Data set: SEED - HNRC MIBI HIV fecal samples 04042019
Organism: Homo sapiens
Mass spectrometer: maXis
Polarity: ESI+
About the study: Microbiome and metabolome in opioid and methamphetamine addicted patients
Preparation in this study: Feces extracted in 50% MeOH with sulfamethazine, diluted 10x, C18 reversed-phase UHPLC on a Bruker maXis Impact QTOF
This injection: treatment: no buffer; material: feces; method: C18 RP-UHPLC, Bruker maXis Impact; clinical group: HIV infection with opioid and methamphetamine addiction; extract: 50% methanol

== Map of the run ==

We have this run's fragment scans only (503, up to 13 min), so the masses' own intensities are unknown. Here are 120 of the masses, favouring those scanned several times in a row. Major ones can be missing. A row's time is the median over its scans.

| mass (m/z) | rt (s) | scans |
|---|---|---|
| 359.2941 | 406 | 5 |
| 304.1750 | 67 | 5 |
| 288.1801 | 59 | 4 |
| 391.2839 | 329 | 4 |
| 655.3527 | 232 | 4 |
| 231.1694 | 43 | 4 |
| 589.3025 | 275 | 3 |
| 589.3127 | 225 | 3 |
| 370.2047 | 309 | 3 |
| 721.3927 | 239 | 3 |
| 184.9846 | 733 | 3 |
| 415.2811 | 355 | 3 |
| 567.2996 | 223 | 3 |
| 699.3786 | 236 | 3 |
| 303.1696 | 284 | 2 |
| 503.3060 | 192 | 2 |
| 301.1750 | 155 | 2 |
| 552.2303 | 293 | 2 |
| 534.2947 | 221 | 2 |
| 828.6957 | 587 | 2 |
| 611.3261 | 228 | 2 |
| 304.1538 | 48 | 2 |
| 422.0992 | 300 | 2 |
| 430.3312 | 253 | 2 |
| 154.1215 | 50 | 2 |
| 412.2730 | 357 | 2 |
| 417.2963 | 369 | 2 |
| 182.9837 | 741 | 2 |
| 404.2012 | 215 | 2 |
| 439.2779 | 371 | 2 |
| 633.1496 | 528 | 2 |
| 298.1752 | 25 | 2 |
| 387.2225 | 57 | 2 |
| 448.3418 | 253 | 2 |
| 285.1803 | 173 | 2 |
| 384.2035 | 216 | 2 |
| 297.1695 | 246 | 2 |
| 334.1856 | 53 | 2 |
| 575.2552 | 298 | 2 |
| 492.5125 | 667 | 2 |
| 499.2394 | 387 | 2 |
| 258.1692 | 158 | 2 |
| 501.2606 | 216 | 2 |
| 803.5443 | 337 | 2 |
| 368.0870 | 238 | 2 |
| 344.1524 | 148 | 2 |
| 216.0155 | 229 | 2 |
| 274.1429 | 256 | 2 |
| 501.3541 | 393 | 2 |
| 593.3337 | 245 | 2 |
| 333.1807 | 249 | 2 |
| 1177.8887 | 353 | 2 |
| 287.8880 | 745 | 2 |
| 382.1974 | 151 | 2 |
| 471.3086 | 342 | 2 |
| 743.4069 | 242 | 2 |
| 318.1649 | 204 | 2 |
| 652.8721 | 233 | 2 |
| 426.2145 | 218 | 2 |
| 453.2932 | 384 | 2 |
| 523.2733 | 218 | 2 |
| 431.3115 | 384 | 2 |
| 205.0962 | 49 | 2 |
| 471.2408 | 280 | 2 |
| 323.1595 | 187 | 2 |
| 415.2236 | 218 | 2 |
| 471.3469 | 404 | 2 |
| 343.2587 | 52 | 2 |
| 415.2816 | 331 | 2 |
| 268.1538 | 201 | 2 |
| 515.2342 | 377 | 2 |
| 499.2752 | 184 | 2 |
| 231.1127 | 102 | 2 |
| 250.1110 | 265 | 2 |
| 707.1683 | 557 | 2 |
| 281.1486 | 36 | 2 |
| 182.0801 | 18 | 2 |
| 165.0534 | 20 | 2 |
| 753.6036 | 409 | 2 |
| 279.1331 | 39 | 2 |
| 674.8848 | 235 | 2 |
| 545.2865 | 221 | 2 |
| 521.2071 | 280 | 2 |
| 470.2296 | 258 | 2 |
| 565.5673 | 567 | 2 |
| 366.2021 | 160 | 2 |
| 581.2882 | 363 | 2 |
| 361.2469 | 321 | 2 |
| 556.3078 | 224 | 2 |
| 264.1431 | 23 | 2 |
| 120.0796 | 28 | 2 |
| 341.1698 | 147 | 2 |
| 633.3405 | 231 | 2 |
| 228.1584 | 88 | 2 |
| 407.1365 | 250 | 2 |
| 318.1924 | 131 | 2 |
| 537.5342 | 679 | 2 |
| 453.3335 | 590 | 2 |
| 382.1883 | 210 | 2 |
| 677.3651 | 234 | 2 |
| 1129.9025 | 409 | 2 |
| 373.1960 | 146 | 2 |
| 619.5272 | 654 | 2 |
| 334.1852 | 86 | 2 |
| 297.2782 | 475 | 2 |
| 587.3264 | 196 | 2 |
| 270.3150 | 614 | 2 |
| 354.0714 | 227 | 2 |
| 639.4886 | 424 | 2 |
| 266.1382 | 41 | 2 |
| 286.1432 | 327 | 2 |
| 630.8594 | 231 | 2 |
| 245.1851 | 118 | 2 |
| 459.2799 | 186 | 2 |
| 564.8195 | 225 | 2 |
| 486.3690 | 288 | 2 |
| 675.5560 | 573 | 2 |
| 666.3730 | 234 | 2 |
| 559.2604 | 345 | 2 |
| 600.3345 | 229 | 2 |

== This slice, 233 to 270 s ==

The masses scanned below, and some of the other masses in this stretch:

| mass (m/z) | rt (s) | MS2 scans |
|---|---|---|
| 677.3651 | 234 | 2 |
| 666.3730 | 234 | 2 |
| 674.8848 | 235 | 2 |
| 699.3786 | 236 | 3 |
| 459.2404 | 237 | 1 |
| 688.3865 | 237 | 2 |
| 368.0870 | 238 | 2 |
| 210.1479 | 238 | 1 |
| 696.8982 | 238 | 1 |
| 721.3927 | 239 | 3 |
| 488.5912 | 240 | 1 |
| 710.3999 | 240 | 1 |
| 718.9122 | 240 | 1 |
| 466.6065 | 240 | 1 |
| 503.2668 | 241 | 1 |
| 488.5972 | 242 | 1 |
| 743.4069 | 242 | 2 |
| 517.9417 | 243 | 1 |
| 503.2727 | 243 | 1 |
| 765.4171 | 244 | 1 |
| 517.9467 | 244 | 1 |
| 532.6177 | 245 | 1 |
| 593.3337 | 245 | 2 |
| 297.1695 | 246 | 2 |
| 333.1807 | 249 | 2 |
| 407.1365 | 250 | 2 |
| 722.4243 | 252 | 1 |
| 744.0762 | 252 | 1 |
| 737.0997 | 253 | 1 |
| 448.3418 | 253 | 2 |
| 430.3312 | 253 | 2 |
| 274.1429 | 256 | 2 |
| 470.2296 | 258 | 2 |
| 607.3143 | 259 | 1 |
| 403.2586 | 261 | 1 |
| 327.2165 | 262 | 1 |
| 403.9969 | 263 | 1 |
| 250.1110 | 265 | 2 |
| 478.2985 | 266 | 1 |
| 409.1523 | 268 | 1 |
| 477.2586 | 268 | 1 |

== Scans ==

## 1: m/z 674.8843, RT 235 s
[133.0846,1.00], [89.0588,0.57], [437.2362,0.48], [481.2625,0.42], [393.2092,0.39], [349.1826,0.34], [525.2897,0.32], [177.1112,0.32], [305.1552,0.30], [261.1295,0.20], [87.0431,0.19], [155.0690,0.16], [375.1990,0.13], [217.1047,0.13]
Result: Low-mass fragments fit 155.0690 C8H11O3+, 133.0846 C6H13O3+, 89.0588 C4H9O2+, 87.0431 C4H7O2+. Possible markers: 133.0846 (polyethylene glycol unit), 89.0588 (polyethylene glycol unit). Formula: undetermined. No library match.

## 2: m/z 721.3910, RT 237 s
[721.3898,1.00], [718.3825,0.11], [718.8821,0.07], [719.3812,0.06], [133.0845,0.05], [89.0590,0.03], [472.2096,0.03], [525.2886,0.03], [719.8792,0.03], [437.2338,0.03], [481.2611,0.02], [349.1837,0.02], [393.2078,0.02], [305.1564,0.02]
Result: Best ion formula, uncertain: C43H53N4O6+. A better scan would help confirm this.

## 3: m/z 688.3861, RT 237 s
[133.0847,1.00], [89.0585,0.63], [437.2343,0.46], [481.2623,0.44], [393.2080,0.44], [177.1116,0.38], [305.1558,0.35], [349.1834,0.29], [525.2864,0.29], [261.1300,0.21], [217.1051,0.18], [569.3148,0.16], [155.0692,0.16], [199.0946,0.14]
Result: Low-mass fragments fit 155.0692 C8H11O3+, 133.0847 C6H13O3+, 89.0585 C4H9O2+. Possible markers: 133.0847 (polyethylene glycol unit), 89.0585 (polyethylene glycol unit). Formula: undetermined. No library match.

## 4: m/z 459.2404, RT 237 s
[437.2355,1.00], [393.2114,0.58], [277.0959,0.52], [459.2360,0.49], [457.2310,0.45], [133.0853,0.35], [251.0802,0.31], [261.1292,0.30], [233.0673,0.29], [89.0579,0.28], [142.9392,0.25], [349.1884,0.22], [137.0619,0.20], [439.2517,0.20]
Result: Low-mass fragments fit 133.0853 C6H13O3+. Possible markers: 133.0853 (polyethylene glycol unit). Formula: undetermined. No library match.

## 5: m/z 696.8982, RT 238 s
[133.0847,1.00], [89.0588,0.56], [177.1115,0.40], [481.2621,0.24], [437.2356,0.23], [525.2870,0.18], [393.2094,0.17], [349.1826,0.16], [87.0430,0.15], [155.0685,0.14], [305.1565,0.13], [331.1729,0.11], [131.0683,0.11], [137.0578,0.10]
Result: Low-mass fragments fit 133.0847 C6H13O3+, 89.0588 C4H9O2+, 87.0430 C4H7O2+. Possible markers: 133.0847 (polyethylene glycol unit), 89.0588 (polyethylene glycol unit). Formula: undetermined. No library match.

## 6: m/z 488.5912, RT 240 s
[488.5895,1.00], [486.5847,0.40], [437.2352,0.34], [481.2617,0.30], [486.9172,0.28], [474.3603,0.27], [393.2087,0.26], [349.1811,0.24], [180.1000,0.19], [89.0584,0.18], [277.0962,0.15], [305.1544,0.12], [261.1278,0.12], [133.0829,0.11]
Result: Low-mass fragments fit 89.0584 C4H9O2+. Possible markers: 89.0584 (polyethylene glycol unit). Formula: undetermined. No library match.

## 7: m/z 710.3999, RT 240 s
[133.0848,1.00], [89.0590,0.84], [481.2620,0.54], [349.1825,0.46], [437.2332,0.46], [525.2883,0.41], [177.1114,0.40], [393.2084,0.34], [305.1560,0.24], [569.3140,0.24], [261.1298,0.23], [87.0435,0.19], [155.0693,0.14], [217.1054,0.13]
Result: Low-mass fragments fit 155.0693 C8H11O3+, 133.0848 C6H13O3+, 89.0590 C4H9O2+, 87.0435 C4H7O2+. Possible markers: 133.0848 (polyethylene glycol unit), 89.0590 (polyethylene glycol unit). Candidate ion formulas, none certain: C37H57N3NaO9+, score 0.20. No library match.

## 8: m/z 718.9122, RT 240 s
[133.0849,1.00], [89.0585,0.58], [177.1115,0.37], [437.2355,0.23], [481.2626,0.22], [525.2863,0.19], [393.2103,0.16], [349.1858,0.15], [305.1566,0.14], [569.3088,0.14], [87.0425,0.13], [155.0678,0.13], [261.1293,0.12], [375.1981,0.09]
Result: Low-mass fragments fit 133.0849 C6H13O3+, 89.0585 C4H9O2+. Possible markers: 133.0849 (polyethylene glycol unit), 89.0585 (polyethylene glycol unit). Formula: undetermined. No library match.

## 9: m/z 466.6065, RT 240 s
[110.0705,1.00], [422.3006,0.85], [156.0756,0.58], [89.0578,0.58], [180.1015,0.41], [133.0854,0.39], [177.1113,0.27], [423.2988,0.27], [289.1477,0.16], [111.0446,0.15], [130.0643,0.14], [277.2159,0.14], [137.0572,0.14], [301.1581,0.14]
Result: Low-mass fragments fit 156.0756 C6H10N3O2+, 133.0854 C6H13O3+, 130.0643 C9H8N+, 110.0705 C5H8N3+. Possible markers: 133.0854 (polyethylene glycol unit), 110.0705 (histidine immonium). Formula: undetermined. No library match.

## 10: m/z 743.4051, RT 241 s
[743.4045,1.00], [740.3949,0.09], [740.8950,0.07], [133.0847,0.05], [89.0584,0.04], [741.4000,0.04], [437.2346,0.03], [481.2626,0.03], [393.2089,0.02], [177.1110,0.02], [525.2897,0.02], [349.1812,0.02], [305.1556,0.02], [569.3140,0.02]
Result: Low-mass fragments fit 133.0847 C6H13O3+, 89.0584 C4H9O2+. Possible markers: 133.0847 (polyethylene glycol unit), 89.0584 (polyethylene glycol unit). Formula: undetermined. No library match.

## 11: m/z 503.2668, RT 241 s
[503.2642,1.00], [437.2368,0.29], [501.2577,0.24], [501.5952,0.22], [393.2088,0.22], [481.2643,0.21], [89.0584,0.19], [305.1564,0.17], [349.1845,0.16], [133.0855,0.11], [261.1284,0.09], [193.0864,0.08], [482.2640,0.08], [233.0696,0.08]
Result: Low-mass fragments fit 133.0855 C6H13O3+, 89.0584 C4H9O2+. Possible markers: 133.0855 (polyethylene glycol unit), 89.0584 (polyethylene glycol unit). Formula: undetermined. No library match.

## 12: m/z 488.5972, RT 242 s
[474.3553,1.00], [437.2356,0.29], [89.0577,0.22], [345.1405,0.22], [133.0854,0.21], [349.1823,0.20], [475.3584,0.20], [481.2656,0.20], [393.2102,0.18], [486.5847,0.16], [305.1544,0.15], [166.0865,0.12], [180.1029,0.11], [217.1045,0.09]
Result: Low-mass fragments fit 133.0854 C6H13O3+. Possible markers: 133.0854 (polyethylene glycol unit). Formula: undetermined. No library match.

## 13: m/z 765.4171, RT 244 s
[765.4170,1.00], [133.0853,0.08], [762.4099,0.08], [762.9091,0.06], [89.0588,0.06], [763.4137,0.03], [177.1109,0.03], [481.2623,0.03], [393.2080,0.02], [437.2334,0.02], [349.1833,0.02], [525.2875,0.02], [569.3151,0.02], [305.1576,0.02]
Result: Low-mass fragments fit 133.0853 C6H13O3+, 89.0588 C4H9O2+. Possible markers: 133.0853 (polyethylene glycol unit), 89.0588 (polyethylene glycol unit). Formula: undetermined. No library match.

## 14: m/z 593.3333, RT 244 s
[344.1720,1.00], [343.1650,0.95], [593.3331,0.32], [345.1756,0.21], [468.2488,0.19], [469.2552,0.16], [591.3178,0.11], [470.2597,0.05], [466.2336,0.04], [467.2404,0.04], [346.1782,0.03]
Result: Ion C33H45N4O6+, likely [M+H]+ of C33H44N4O6; structure open. Class: Tetrapyrroles and derivatives.
Fragment ions:
m/z 344.1720 C22H22N3O+
m/z 466.2336 C31H32NO3+
m/z 468.2488 C31H34NO3+
m/z 469.2552 C28H37O6+
m/z 593.3331 C33H45N4O6+ (precursor)
Ranked candidates for C33H44N4O6 [M+H]+:
CCC1=C(C)C(=O)NC1CC1=NC(=Cc2[nH]c(CC3NC(=O)C(CC)C3C)c(C)c2CCC(=O)O)C(CCC(=O)O)=C1C (in silico): 0.12
CCC=C(C)C(Cc1[nH]c(C=C2N=C(CC3NC(=O)C(C)=C3CC)C(C)=C2CCC(=O)O)c(CCC(=O)O)c1C)NC=O: 0.04
other: 0.84

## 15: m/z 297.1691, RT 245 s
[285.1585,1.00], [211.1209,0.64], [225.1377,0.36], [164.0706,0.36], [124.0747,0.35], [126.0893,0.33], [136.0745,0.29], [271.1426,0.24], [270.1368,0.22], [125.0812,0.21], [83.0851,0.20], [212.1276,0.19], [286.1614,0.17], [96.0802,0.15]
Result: Low-mass fragments fit 136.0745 C8H10NO+, 125.0812 C5H9N4+, 124.0747 C7H10NO+, 96.0802 C6H10N+, 83.0851 C6H11+. Possible markers: 136.0745 (tyrosine immonium). Formula: undetermined. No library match.

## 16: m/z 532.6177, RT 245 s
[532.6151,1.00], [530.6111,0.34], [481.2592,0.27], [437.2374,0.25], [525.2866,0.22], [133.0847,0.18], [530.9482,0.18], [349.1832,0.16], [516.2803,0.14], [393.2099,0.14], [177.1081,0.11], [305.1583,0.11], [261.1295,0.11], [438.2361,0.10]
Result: Low-mass fragments fit 133.0847 C6H13O3+. Possible markers: 133.0847 (polyethylene glycol unit). Formula: undetermined. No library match.

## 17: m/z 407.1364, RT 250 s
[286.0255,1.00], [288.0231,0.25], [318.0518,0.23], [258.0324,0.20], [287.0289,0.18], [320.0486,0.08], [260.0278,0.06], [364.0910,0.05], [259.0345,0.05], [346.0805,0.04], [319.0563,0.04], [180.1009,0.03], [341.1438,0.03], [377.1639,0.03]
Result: Best structure, with high confidence: Amlodipine metabolite M9, CCOC(=O)c1c(COCCN)nc(C)c(C(=O)OC)c1-c1ccccc1Cl (C20H23ClN2O5, [M+H]+). Much of the strong signal is not assigned to this ion.

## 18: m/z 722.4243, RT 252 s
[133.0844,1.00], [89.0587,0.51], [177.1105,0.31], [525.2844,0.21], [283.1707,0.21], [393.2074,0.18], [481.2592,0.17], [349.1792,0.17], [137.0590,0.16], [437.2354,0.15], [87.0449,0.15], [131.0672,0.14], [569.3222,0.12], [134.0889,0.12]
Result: Low-mass fragments fit 137.0590 C8H9O2+, 89.0587 C4H9O2+. Possible markers: 89.0587 (polyethylene glycol unit). Formula: undetermined. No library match.

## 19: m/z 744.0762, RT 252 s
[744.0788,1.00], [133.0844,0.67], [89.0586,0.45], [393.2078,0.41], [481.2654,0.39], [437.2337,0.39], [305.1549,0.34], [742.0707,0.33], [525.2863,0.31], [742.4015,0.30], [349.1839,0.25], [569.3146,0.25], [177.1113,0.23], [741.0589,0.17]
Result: Low-mass fragments fit 89.0586 C4H9O2+. Possible markers: 89.0586 (polyethylene glycol unit). Formula: undetermined. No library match.

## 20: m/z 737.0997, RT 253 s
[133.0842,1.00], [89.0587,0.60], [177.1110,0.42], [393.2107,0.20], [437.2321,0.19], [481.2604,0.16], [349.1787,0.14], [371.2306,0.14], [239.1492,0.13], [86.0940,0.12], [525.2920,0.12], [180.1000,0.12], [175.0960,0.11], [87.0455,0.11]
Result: Low-mass fragments fit 89.0587 C4H9O2+. Possible markers: 89.0587 (polyethylene glycol unit). Formula: undetermined. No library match.

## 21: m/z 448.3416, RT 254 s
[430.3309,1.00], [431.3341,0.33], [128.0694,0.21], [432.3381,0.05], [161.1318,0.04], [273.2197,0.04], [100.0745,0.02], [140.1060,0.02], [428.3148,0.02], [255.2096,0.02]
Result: Ion formula C27H46NO4+; adduct and structure open.

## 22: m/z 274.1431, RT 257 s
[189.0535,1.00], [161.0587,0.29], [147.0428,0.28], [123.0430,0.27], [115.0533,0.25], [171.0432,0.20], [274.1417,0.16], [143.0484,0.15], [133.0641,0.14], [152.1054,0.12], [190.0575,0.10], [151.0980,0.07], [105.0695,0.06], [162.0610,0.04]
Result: [M+H]+ of C16H19NO3; best candidate, uncertain: O=C(C=CC=Cc1ccc(O)c(O)c1)N1CCCCC1.
Fragment ions:
m/z 105.0695 C8H9+
m/z 115.0533 C9H7+
m/z 123.0430 C7H7O2+
m/z 133.0641 C9H9O+
m/z 143.0484 C10H7O+
m/z 147.0428 C9H7O2+
m/z 152.1054 C9H14NO+
m/z 161.0587 C10H9O2+
m/z 171.0432 C11H7O2+
m/z 189.0535 C11H9O3+ loss of C5H11N
m/z 274.1417 C16H20NO3+ (precursor)
Ranked candidates for C16H19NO3 [M+H]+:
O=C(C=CC=Cc1ccc(O)c(O)c1)N1CCCCC1: 0.65
O=C(C=CC=Cc1cccc(O)c1O)N1CCCCC1 (in silico): 0.03
other: 0.32

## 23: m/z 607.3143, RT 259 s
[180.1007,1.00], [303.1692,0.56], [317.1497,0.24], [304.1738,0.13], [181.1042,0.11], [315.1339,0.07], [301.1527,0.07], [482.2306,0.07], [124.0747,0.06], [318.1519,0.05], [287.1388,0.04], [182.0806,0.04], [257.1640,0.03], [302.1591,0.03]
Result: Ion C33H43N4O7+, likely [M+H]+ of C33H42N4O7; structure open. Class: Tetrapyrroles and derivatives.
Fragment ions:
m/z 124.0747 C7H10NO+
m/z 180.1007 C10H14NO2+
m/z 301.1527 C17H21N2O3+
m/z 303.1692 C17H23N2O3+
m/z 482.2306 C31H32NO4+

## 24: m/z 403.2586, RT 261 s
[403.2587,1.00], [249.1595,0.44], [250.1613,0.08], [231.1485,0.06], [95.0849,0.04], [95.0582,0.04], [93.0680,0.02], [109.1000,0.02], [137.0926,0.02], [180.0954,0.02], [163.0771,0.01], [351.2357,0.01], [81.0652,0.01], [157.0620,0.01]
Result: Low-mass fragments fit 109.1000 C8H13+, 95.0849 C7H11+. Formula: undetermined. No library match.

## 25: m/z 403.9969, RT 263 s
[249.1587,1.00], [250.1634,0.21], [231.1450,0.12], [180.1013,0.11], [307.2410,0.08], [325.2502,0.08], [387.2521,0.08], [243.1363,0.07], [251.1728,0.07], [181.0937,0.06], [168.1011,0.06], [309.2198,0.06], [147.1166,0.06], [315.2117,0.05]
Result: Ion formula C14H11N3NaO6S2+; adduct and structure open. This ion alone may not settle the call.

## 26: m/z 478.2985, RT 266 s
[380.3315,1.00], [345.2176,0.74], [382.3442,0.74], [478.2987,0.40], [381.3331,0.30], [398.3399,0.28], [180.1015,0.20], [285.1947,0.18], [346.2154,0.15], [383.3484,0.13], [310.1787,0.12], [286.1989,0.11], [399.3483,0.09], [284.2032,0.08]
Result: Best ion formula, uncertain: C27H44NO4S+. A better scan would help confirm this.
Fragment ions:
m/z 284.2032 C16H30NOS+
m/z 286.1989 C15H28NO4+
m/z 345.2176 C25H29O+
m/z 382.3442 C27H44N+ loss of O4S
m/z 398.3399 C27H44NO+ loss of SO3
m/z 478.2987 C27H44NO4S+ (precursor)

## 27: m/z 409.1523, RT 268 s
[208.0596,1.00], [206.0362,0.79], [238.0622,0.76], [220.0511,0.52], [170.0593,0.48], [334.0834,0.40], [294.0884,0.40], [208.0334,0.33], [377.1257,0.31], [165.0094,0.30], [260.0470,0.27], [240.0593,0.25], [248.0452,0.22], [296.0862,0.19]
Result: Best structure, with high confidence: amlodipine, CCOC(=O)C1=C(COCCN)NC(C)=C(C(=O)OC)C1c1ccccc1Cl (C20H25ClN2O5, [M+H]+).

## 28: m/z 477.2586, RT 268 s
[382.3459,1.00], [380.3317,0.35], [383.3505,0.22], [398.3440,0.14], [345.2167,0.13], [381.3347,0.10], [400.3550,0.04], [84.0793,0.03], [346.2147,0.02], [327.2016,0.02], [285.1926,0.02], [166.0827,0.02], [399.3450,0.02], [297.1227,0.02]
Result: Best ion formula, uncertain: C25H37N2O7+. A better scan would help confirm this. Much of the strong signal is not assigned to this ion.

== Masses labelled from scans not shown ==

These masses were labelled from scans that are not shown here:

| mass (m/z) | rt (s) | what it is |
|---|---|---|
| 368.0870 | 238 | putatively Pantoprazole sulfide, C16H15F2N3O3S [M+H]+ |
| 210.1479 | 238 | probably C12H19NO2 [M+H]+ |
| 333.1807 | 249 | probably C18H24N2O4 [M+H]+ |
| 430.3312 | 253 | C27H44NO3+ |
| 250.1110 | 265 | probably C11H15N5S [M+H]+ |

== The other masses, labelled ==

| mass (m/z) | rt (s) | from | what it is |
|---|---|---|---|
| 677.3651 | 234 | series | likely a PEG-type polymer or detergent, in a series with steps of C2H4O |
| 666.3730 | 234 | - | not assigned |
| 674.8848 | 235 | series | likely a PEG-type polymer or detergent, in a series with steps of C2H4O |
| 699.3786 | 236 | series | likely a PEG-type polymer or detergent, in a series with steps of C2H4O |
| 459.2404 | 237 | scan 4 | not assigned |
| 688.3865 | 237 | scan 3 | not assigned |
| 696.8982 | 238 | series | likely a PEG-type polymer or detergent, in a series with steps of C2H4O |
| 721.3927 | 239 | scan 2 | tentatively C43H53N4O6+ |
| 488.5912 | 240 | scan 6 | not assigned |
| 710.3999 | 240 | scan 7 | not assigned |
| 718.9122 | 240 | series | likely a PEG-type polymer or detergent, in a series with steps of C2H4O |
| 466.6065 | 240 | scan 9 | not assigned |
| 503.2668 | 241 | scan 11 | not assigned |
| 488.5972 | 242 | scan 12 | not assigned |
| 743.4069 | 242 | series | likely a PEG-type polymer or detergent, in a series with steps of C2H4O |
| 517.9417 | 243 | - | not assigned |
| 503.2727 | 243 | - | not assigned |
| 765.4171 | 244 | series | likely a PEG-type polymer or detergent, in a series with steps of C2H4O |
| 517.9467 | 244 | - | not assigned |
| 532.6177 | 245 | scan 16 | not assigned |
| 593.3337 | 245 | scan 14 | probably C33H44N4O6 [M+H]+ |
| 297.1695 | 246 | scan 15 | not assigned |
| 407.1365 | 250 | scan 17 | likely Amlodipine metabolite M9, C20H23ClN2O5 [M+H]+ (the spectrum may be mixed) |
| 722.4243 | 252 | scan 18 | not assigned |
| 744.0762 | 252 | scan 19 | not assigned |
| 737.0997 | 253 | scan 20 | not assigned |
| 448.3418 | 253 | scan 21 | probably C27H46NO4+ |
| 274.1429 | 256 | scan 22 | tentatively O=C(C=CC=Cc1ccc(O)c(O)c1)N1CCCCC1, C16H19NO3 [M+H]+ |
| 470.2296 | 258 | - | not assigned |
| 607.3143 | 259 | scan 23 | probably C33H42N4O7 [M+H]+ |
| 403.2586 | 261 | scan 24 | not assigned |
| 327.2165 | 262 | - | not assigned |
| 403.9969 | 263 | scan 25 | probably C14H11N3NaO6S2+ |
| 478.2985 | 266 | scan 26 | tentatively C27H44NO4S+ |
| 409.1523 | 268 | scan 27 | likely amlodipine, C20H25ClN2O5 [M+H]+ |
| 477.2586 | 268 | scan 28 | tentatively C25H37N2O7+ (the spectrum may be mixed) |